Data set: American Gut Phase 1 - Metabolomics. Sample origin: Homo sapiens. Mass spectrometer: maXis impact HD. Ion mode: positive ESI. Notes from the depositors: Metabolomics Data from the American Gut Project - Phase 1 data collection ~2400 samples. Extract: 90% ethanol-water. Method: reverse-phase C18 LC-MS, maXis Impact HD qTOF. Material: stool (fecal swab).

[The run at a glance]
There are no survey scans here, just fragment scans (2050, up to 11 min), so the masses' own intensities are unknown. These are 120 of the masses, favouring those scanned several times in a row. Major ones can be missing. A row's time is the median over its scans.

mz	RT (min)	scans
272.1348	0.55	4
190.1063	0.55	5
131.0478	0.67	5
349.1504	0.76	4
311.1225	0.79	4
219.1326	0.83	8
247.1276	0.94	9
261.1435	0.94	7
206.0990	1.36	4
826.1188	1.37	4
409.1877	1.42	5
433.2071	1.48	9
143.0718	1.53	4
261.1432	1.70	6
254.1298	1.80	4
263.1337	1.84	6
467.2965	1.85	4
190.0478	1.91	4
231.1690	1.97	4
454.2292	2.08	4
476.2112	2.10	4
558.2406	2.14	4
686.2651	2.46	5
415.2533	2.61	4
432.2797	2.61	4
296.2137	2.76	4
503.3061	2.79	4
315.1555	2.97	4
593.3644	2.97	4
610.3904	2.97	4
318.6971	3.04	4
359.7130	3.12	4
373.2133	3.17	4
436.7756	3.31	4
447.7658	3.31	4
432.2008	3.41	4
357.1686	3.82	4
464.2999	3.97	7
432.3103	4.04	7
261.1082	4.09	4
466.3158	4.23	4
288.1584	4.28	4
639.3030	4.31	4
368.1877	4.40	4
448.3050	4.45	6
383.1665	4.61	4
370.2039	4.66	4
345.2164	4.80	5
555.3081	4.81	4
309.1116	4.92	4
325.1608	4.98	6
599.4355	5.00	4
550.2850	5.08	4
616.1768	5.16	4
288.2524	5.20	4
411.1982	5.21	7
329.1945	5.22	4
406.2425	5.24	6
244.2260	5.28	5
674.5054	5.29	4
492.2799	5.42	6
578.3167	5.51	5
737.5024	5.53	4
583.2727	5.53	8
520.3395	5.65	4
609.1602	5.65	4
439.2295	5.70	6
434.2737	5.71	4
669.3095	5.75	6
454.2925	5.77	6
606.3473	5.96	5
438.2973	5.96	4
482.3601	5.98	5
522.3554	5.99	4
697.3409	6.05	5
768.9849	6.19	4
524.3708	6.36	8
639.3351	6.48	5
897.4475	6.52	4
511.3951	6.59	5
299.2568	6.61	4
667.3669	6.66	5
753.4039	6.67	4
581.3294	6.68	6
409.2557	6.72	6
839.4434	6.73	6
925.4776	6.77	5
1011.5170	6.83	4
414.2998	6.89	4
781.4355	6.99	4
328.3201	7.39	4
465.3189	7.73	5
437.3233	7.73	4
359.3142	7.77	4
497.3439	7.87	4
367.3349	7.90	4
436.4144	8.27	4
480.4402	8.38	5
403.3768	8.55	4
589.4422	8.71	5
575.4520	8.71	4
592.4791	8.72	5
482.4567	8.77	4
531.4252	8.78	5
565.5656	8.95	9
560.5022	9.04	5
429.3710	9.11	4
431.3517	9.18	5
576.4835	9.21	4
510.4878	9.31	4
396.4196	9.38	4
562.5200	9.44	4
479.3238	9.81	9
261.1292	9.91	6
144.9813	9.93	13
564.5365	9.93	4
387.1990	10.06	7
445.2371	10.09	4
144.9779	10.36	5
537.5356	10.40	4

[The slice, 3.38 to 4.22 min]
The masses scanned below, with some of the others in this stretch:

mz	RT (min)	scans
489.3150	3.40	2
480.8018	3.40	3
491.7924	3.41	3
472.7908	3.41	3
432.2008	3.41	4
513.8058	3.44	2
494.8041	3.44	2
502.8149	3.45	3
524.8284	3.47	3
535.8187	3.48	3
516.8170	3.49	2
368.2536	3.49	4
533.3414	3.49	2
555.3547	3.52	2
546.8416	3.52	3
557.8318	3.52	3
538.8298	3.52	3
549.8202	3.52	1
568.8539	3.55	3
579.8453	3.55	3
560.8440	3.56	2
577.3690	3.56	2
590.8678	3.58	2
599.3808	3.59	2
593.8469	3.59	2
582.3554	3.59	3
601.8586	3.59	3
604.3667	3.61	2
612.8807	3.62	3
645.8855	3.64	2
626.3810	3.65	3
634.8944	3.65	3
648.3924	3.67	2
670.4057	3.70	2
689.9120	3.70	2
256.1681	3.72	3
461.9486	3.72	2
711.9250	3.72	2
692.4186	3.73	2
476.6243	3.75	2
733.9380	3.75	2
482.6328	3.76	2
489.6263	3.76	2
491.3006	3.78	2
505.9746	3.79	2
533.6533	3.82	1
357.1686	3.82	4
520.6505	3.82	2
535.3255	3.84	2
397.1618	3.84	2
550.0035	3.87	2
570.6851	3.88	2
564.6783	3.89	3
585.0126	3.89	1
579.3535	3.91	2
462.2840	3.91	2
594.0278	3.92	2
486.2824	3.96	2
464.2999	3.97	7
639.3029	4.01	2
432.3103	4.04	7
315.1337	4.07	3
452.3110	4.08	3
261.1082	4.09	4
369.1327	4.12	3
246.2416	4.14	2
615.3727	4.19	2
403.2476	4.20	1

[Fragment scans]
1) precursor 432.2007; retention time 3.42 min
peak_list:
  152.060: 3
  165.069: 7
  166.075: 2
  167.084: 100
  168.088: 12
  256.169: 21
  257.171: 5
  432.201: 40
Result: Level 2: Diphenhydramine N-glucuronide | C23H30NO7 | [M]+ | C[N+](C)(CCOC(c1ccccc1)c1ccccc1)C1OC(C(=O)O)C(O)C(O)C1O. Class: Organooxygen compounds.
Assigned peaks: 165.069 C13H9+; 167.084 C13H11+; 256.169 C17H22NO+; 432.201 C23H30NO7+ (precursor)

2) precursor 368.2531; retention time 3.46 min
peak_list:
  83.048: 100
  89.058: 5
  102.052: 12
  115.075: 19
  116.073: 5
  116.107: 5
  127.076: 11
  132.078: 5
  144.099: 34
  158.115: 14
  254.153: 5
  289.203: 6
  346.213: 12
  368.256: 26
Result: Best ion formula, uncertain: C19H34N3O4+. A better scan would help confirm this.
Assigned peaks: 83.048 C5H7O+; 115.075 C6H11O2+; 116.107 C6H14NO+; 158.115 C8H16NO2+; 254.153 C17H20NO+

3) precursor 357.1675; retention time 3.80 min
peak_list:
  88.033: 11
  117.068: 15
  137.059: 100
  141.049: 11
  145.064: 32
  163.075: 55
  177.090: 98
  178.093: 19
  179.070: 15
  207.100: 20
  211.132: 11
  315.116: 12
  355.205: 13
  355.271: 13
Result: The ion is C21H25O5+.
Assigned peaks: 117.068 C9H9+; 137.059 C8H9O2+; 145.064 C10H9O+; 177.090 C11H13O2+; 179.070 C10H11O3+; 207.100 C12H15O3+; 211.132 C12H19O3+

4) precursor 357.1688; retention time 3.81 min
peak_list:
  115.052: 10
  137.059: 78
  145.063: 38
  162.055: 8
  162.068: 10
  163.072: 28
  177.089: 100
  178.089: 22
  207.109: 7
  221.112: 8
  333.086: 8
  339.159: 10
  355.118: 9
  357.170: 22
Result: The ion is C21H25O5+. A better scan would help confirm this.
Assigned peaks: 137.059 C8H9O2+; 145.063 C10H9O+; 177.089 C11H13O2+; 339.159 C21H23O4+; 357.170 C21H25O5+ (precursor)

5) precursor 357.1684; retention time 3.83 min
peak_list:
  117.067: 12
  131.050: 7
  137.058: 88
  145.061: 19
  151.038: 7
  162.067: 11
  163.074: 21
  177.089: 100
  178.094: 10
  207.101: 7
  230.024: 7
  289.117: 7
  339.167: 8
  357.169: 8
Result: The ion is C21H25O5+. A better scan would help confirm this.
Assigned peaks: 137.058 C8H9O2+; 151.038 C8H7O3+; 163.074 C10H11O2+; 177.089 C11H13O2+; 207.101 C12H15O3+; 357.169 C21H25O5+ (precursor)

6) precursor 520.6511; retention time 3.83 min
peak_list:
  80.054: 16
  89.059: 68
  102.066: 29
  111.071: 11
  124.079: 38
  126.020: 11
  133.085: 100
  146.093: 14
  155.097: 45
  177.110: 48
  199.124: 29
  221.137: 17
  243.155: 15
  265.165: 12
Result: By mass alone: 89.059 C4H9O2+. No confident formula. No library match.

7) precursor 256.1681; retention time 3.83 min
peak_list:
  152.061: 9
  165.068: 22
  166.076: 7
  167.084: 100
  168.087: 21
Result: The ion is C17H22NO+. Class: Benzene and substituted derivatives.
Assigned peaks: 167.084 C13H11+

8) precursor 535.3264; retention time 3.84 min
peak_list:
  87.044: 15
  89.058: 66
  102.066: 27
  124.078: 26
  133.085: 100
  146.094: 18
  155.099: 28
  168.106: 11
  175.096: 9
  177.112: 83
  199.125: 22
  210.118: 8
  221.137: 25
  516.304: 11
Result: Best ion formula, uncertain: C30H47O8+. A better scan would help confirm this.
Assigned peaks: 87.044 C4H7O2+; 175.096 C8H15O4+

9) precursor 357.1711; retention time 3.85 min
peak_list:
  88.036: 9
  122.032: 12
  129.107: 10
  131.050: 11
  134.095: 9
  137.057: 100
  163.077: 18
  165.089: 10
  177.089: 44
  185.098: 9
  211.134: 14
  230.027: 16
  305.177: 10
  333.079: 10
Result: Best ion formula, uncertain: C21H25O5+. A better scan would help confirm this. Much of the strong signal is not assigned to this ion.

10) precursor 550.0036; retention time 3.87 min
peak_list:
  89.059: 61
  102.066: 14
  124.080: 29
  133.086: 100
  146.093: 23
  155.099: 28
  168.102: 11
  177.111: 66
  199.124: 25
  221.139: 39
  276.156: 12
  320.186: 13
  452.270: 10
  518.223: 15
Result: By mass alone: 89.059 C4H9O2+. No confident formula. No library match.

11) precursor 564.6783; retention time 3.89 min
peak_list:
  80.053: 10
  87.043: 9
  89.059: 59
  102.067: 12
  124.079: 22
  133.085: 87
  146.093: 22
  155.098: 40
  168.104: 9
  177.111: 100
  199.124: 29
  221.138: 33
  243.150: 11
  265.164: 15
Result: By mass alone: 89.059 C4H9O2+, 87.043 C4H7O2+. No confident formula. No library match.

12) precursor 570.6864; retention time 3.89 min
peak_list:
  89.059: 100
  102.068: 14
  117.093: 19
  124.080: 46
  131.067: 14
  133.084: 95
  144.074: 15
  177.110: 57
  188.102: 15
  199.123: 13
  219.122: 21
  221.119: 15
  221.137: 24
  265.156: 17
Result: By mass alone: 89.059 C4H9O2+. No confident formula. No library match.

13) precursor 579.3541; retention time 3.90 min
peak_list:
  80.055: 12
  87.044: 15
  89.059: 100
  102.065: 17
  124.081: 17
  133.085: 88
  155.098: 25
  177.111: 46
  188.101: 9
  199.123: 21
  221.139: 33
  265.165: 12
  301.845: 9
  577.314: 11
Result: Best ion formula, uncertain: C32H51O9+. A better scan would help confirm this.
Assigned peaks: 87.044 C4H7O2+

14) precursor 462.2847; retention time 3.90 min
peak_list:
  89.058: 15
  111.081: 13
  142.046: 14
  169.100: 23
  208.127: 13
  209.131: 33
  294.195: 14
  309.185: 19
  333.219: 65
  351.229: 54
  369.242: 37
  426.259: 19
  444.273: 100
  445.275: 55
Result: Ion C26H40NO6+, likely [M+H]+ of C26H39NO6; structure open. Class: Steroids and steroid derivatives.
Assigned peaks: 111.081 C7H11O+; 169.100 C13H13+; 209.131 C16H17+; 333.219 C24H29O+; 351.229 C24H31O2+; 369.242 C24H33O3+; 426.259 C26H36NO4+; 444.273 C26H38NO5+

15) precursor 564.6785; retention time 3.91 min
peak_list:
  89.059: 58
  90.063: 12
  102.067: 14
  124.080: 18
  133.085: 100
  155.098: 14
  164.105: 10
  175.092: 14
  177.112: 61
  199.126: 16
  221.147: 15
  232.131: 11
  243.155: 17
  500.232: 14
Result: By mass alone: 89.059 C4H9O2+. No confident formula. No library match.

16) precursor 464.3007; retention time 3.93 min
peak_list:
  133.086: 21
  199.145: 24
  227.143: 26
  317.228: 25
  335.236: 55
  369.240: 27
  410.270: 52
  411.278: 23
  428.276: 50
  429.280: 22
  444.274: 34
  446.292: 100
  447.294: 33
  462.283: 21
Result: Ion C26H42NO6+, likely [M+H]+ of C26H41NO6; structure open.

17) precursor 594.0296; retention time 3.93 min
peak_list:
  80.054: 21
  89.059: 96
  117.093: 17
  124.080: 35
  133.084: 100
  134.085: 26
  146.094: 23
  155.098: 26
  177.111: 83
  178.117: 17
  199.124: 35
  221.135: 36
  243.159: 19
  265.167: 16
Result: By mass alone: 89.059 C4H9O2+. No confident formula. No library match.

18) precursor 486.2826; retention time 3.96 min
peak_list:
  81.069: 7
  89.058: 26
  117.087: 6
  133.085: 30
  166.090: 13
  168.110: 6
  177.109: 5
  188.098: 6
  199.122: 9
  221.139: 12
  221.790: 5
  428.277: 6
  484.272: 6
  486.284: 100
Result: Appears at about the same time as scan 16, and the two masses fit one molecule, C26H41NO6, as [M+H]+ there and [M+Na]+ here. Going by this scan only: By mass alone: 89.058 C4H9O2+. No confident formula. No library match.

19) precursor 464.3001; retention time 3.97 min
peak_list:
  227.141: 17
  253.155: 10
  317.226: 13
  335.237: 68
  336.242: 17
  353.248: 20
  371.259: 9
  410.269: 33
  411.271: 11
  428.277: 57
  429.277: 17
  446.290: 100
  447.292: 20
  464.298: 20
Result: The ion is C26H42NO6+. A better scan would help confirm this.

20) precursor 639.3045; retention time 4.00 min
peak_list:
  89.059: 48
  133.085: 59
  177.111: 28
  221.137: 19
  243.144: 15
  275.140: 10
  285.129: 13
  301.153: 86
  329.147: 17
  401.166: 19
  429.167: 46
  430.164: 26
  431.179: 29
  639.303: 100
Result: By mass alone: 89.059 C4H9O2+. No confident formula. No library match.

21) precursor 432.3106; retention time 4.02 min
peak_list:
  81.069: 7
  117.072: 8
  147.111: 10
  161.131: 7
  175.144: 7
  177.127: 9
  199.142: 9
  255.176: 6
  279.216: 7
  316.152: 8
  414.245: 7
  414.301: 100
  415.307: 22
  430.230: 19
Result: The ion is C26H42NO4+.

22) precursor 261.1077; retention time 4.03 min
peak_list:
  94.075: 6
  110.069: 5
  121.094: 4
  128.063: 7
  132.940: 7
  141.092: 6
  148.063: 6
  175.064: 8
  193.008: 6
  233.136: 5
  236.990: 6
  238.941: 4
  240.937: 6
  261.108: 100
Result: Best ion formula, uncertain: C13H18NaO4+. Another ion of the same compound would help confirm this.

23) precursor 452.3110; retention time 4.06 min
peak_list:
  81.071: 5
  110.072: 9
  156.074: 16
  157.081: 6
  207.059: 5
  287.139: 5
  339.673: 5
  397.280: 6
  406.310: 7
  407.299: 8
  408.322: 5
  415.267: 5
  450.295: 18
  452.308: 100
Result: Best ion formula, uncertain: C27H43NNaO3+. Another ion of the same compound would help confirm this.

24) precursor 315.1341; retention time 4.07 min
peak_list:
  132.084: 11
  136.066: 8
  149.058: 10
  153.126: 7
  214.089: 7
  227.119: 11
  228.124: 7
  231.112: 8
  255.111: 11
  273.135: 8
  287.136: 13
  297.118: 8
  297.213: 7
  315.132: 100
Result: The ion is C17H19N2O4+. A better scan would help confirm this.

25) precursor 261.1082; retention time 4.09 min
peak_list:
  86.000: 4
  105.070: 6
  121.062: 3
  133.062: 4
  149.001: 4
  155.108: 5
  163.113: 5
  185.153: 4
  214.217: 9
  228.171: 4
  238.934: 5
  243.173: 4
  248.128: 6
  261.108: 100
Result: The ion is C13H18NaO4+. Another ion of the same compound would help confirm this.

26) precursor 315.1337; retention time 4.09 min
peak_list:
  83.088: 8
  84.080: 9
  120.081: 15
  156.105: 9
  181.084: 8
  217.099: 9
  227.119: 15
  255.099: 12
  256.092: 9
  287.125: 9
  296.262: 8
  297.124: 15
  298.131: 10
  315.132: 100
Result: Best ion formula, uncertain: C17H19N2O4+.

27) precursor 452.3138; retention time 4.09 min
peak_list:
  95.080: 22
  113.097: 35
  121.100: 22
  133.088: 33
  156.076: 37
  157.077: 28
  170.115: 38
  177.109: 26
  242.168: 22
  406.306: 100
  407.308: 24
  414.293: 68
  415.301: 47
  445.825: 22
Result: Best ion formula, uncertain: C27H43NNaO3+. Another ion of the same compound would help confirm this.

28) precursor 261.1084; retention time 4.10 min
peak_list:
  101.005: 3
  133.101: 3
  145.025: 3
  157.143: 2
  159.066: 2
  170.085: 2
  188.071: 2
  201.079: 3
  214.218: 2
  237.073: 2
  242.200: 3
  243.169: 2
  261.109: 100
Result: The ion is C13H18NaO4+. Another ion of the same compound would help confirm this.

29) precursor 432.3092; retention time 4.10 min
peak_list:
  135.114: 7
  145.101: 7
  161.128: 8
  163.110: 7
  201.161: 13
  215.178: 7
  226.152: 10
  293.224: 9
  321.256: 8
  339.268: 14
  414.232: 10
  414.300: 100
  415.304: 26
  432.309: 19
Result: [M+H-H2O]+ of C26H43NO5: Glycoursodeoxycholic acid, CC(CCC(=O)NCC(=O)O)C1CCC2C3C(O)CC4CC(O)CCC4(C)C3CCC12C, or an isomer much like it. Class: Steroids and steroid derivatives.
Assigned peaks: 145.101 C11H13+; 163.110 C11H15O+; 201.161 C15H21+; 215.178 C16H23+; 321.256 C24H33+; 414.300 C26H40NO3+; 432.309 C26H42NO4+ (precursor)
Ranked candidates: Glycoursodeoxycholic acid, CC(CCC(=O)NCC(=O)O)C1CCC2C3C(O)CC4CC(O)CCC4(C)C3CCC12C as [M+H-H2O]+: 0.32; CC(CCC(=O)NCC(=O)O)C1CCC2C3CC=C4CC(O)CCC4(C)C3CCC12C as [M+H]+: 0.15; Glycohyodeoxycholic acid, CC(CCC(=O)NCC(=O)O)C1CCC2C3CC(O)C4CC(O)CCC4(C)C3CCC12C as [M+H-H2O]+: 0.08; glycodeoxycholic acid, CC(CCC(=O)NCC(=O)O)C1CCC2C3CCC4CC(O)CCC4(C)C3CC(O)C12C as [M+H-H2O]+: 0.04; something else: 0.41

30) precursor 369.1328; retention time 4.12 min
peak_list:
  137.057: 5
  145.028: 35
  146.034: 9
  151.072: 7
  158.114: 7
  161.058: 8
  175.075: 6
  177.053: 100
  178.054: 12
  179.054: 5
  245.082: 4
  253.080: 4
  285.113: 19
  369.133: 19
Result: Tentatively curcumin, COc1cc(C=CC(=O)CC(=O)C=Cc2ccc(O)c(OC)c2)ccc1O or a related isomer (C21H20O6, [M+H]+). A better scan would help confirm this.
Assigned peaks: 145.028 C9H5O2+; 161.058 C10H9O2+; 175.075 C11H11O2+; 177.053 C10H9O3+; 179.054 C6H11O6+; 369.133 C21H21O6+ (precursor)

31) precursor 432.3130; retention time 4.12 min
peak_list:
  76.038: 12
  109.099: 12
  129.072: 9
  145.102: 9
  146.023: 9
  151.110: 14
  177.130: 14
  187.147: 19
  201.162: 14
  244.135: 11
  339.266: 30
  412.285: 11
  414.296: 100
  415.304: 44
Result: The ion is C26H42NO4+. A better scan would help confirm this.
Assigned peaks: 76.038 C2H6NO2+; 109.099 C8H13+; 151.110 C10H15O+; 187.147 C14H19+; 201.162 C15H21+; 339.266 C24H35O+; 414.296 C26H40NO3+

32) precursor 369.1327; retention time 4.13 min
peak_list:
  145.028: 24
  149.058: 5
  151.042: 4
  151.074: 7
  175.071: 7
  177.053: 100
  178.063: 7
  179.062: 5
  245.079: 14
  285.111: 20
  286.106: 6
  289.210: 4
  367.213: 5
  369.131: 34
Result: Ion C21H21O6+, likely [M+H]+ of C21H20O6; structure open.
Assigned peaks: 145.028 C9H5O2+; 149.058 C9H9O2+; 151.074 C9H11O2+; 177.053 C10H9O3+; 245.079 C14H13O4+; 285.111 C17H17O4+; 369.131 C21H21O6+ (precursor)

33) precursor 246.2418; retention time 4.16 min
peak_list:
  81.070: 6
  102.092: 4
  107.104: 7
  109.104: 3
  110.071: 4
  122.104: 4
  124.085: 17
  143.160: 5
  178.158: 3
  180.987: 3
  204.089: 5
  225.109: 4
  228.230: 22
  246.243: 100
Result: Best ion formula, uncertain: C14H32NO2+.

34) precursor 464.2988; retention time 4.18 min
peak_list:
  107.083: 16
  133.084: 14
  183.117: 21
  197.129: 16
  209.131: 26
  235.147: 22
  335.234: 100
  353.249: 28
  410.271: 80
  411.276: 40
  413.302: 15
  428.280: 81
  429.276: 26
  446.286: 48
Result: Tentatively 7-oxo-glycodeoxycholate, CC(CCC(=O)NCC(=O)O)C1CCC2C3C(=O)CC4CC(O)CCC4(C)C3CC(O)C12C or a related isomer (C26H41NO6, [M+H]+). Class: Steroids and steroid derivatives.
Assigned peaks: 107.083 C8H11+; 183.117 C14H15+; 197.129 C15H17+; 209.131 C16H17+; 235.147 C18H19+; 335.234 C24H31O+; 446.286 C26H40NO5+
Ranked candidates for C26H41NO6 [M+H]+: 7-oxo-glycodeoxycholate, CC(CCC(=O)NCC(=O)O)C1CCC2C3C(=O)CC4CC(O)CCC4(C)C3CC(O)C12C: 0.42; something else: 0.58

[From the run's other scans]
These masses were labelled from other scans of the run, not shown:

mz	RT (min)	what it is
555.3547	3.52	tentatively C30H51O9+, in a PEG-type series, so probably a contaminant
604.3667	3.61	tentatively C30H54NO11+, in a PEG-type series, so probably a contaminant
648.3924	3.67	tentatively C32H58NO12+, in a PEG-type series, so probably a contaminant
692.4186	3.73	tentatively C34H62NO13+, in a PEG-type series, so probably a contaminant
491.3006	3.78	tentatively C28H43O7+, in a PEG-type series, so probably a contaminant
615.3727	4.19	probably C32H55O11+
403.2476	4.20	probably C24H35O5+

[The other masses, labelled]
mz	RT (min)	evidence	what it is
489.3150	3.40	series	likely an ethoxylated polymer, one of a series with steps of C2H4O
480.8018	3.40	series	likely an ethoxylated polymer, one of a series with steps of C2H4O
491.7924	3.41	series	likely an ethoxylated polymer, one of a series with steps of C2H4O
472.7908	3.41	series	likely an ethoxylated polymer, one of a series with steps of C2H4O
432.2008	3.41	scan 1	putatively Diphenhydramine N-glucuronide, C23H30NO7 [M]+
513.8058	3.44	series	likely an ethoxylated polymer, one of a series with steps of C2H4O
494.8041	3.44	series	likely an ethoxylated polymer, one of a series with steps of C2H4O
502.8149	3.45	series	likely an ethoxylated polymer, one of a series with steps of C2H4O
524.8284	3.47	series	likely an ethoxylated polymer, one of a series with steps of C2H4O
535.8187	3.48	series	likely an ethoxylated polymer, one of a series with steps of C2H4O
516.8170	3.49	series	likely an ethoxylated polymer, one of a series with steps of C2H4O
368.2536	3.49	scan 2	tentatively C19H34N3O4+
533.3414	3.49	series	likely an ethoxylated polymer, one of a series with steps of C2H4O
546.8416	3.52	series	likely an ethoxylated polymer, one of a series with steps of C2H4O
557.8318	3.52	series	likely an ethoxylated polymer, one of a series with steps of C2H4O
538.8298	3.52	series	likely an ethoxylated polymer, one of a series with steps of C2H4O
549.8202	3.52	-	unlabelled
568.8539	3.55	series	likely an ethoxylated polymer, one of a series with steps of C2H4O
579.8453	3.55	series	likely an ethoxylated polymer, one of a series with steps of C2H4O
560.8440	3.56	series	likely an ethoxylated polymer, one of a series with steps of C2H4O
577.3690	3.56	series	likely an ethoxylated polymer, one of a series with steps of C2H4O
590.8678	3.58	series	likely an ethoxylated polymer, one of a series with steps of C2H4O
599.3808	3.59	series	likely an ethoxylated polymer, one of a series with steps of C2H4O
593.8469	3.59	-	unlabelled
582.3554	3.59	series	likely an ethoxylated polymer, one of a series with steps of C2H4O
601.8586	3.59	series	likely an ethoxylated polymer, one of a series with steps of C2H4O
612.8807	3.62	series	likely an ethoxylated polymer, one of a series with steps of C2H4O
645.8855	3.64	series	likely an ethoxylated polymer, one of a series with steps of C2H4O
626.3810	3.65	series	likely an ethoxylated polymer, one of a series with steps of C2H4O
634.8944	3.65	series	likely an ethoxylated polymer, one of a series with steps of C2H4O
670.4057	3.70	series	likely an ethoxylated polymer, one of a series with steps of C2H4O
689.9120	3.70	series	likely an ethoxylated polymer, one of a series with steps of C2H4O
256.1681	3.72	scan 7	C17H22NO+
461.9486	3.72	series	likely an ethoxylated polymer, one of a series with steps of C2H4O
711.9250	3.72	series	likely an ethoxylated polymer, one of a series with steps of C2H4O
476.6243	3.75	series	likely an ethoxylated polymer, one of a series with steps of C2H4O
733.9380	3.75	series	likely an ethoxylated polymer, one of a series with steps of C2H4O
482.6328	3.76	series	likely an ethoxylated polymer, one of a series with steps of C2H4O
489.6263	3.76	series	likely an ethoxylated polymer, one of a series with steps of C2H4O
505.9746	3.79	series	likely an ethoxylated polymer, one of a series with steps of C2H4O
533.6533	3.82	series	likely an ethoxylated polymer, one of a series with steps of C2H4O
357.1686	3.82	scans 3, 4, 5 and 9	C21H25O5+
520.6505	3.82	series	likely an ethoxylated polymer, one of a series with steps of C2H4O
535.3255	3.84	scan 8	tentatively C30H47O8+, in a PEG-type series, so probably a contaminant
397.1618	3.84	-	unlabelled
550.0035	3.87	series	likely an ethoxylated polymer, one of a series with steps of C2H4O
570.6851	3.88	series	likely an ethoxylated polymer, one of a series with steps of C2H4O
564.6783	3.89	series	likely an ethoxylated polymer, one of a series with steps of C2H4O
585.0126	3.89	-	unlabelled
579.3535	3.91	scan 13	tentatively C32H51O9+, in a PEG-type series, so probably a contaminant
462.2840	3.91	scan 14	probably C26H39NO6 [M+H]+
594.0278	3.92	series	likely an ethoxylated polymer, one of a series with steps of C2H4O
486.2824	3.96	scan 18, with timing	probably [M+Na]+ of the molecule that gives 464.2999 (tentatively 7-oxo-glycodeoxycholate or an isomer)
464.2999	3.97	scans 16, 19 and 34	tentatively 7-oxo-glycodeoxycholate or an isomer, C26H41NO6 [M+H]+
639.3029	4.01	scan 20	unlabelled
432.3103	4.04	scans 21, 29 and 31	Glycoursodeoxycholic acid or an isomer, C26H43NO5 [M+H-H2O]+
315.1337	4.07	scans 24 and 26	probably C17H19N2O4+
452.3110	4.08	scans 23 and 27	tentatively C27H43NNaO3+
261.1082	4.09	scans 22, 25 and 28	tentatively C13H18NaO4+
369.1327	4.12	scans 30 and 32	tentatively curcumin or an isomer, C21H20O6 [M+H]+
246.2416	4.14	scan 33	tentatively C14H32NO2+

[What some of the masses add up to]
- At 3.97 min, 2 masses probably come from one molecule, tentatively 7-oxo-glycodeoxycholate or an isomer (C26H41NO6): 464.2999 [M+H]+ and 486.2824 [M+Na]+.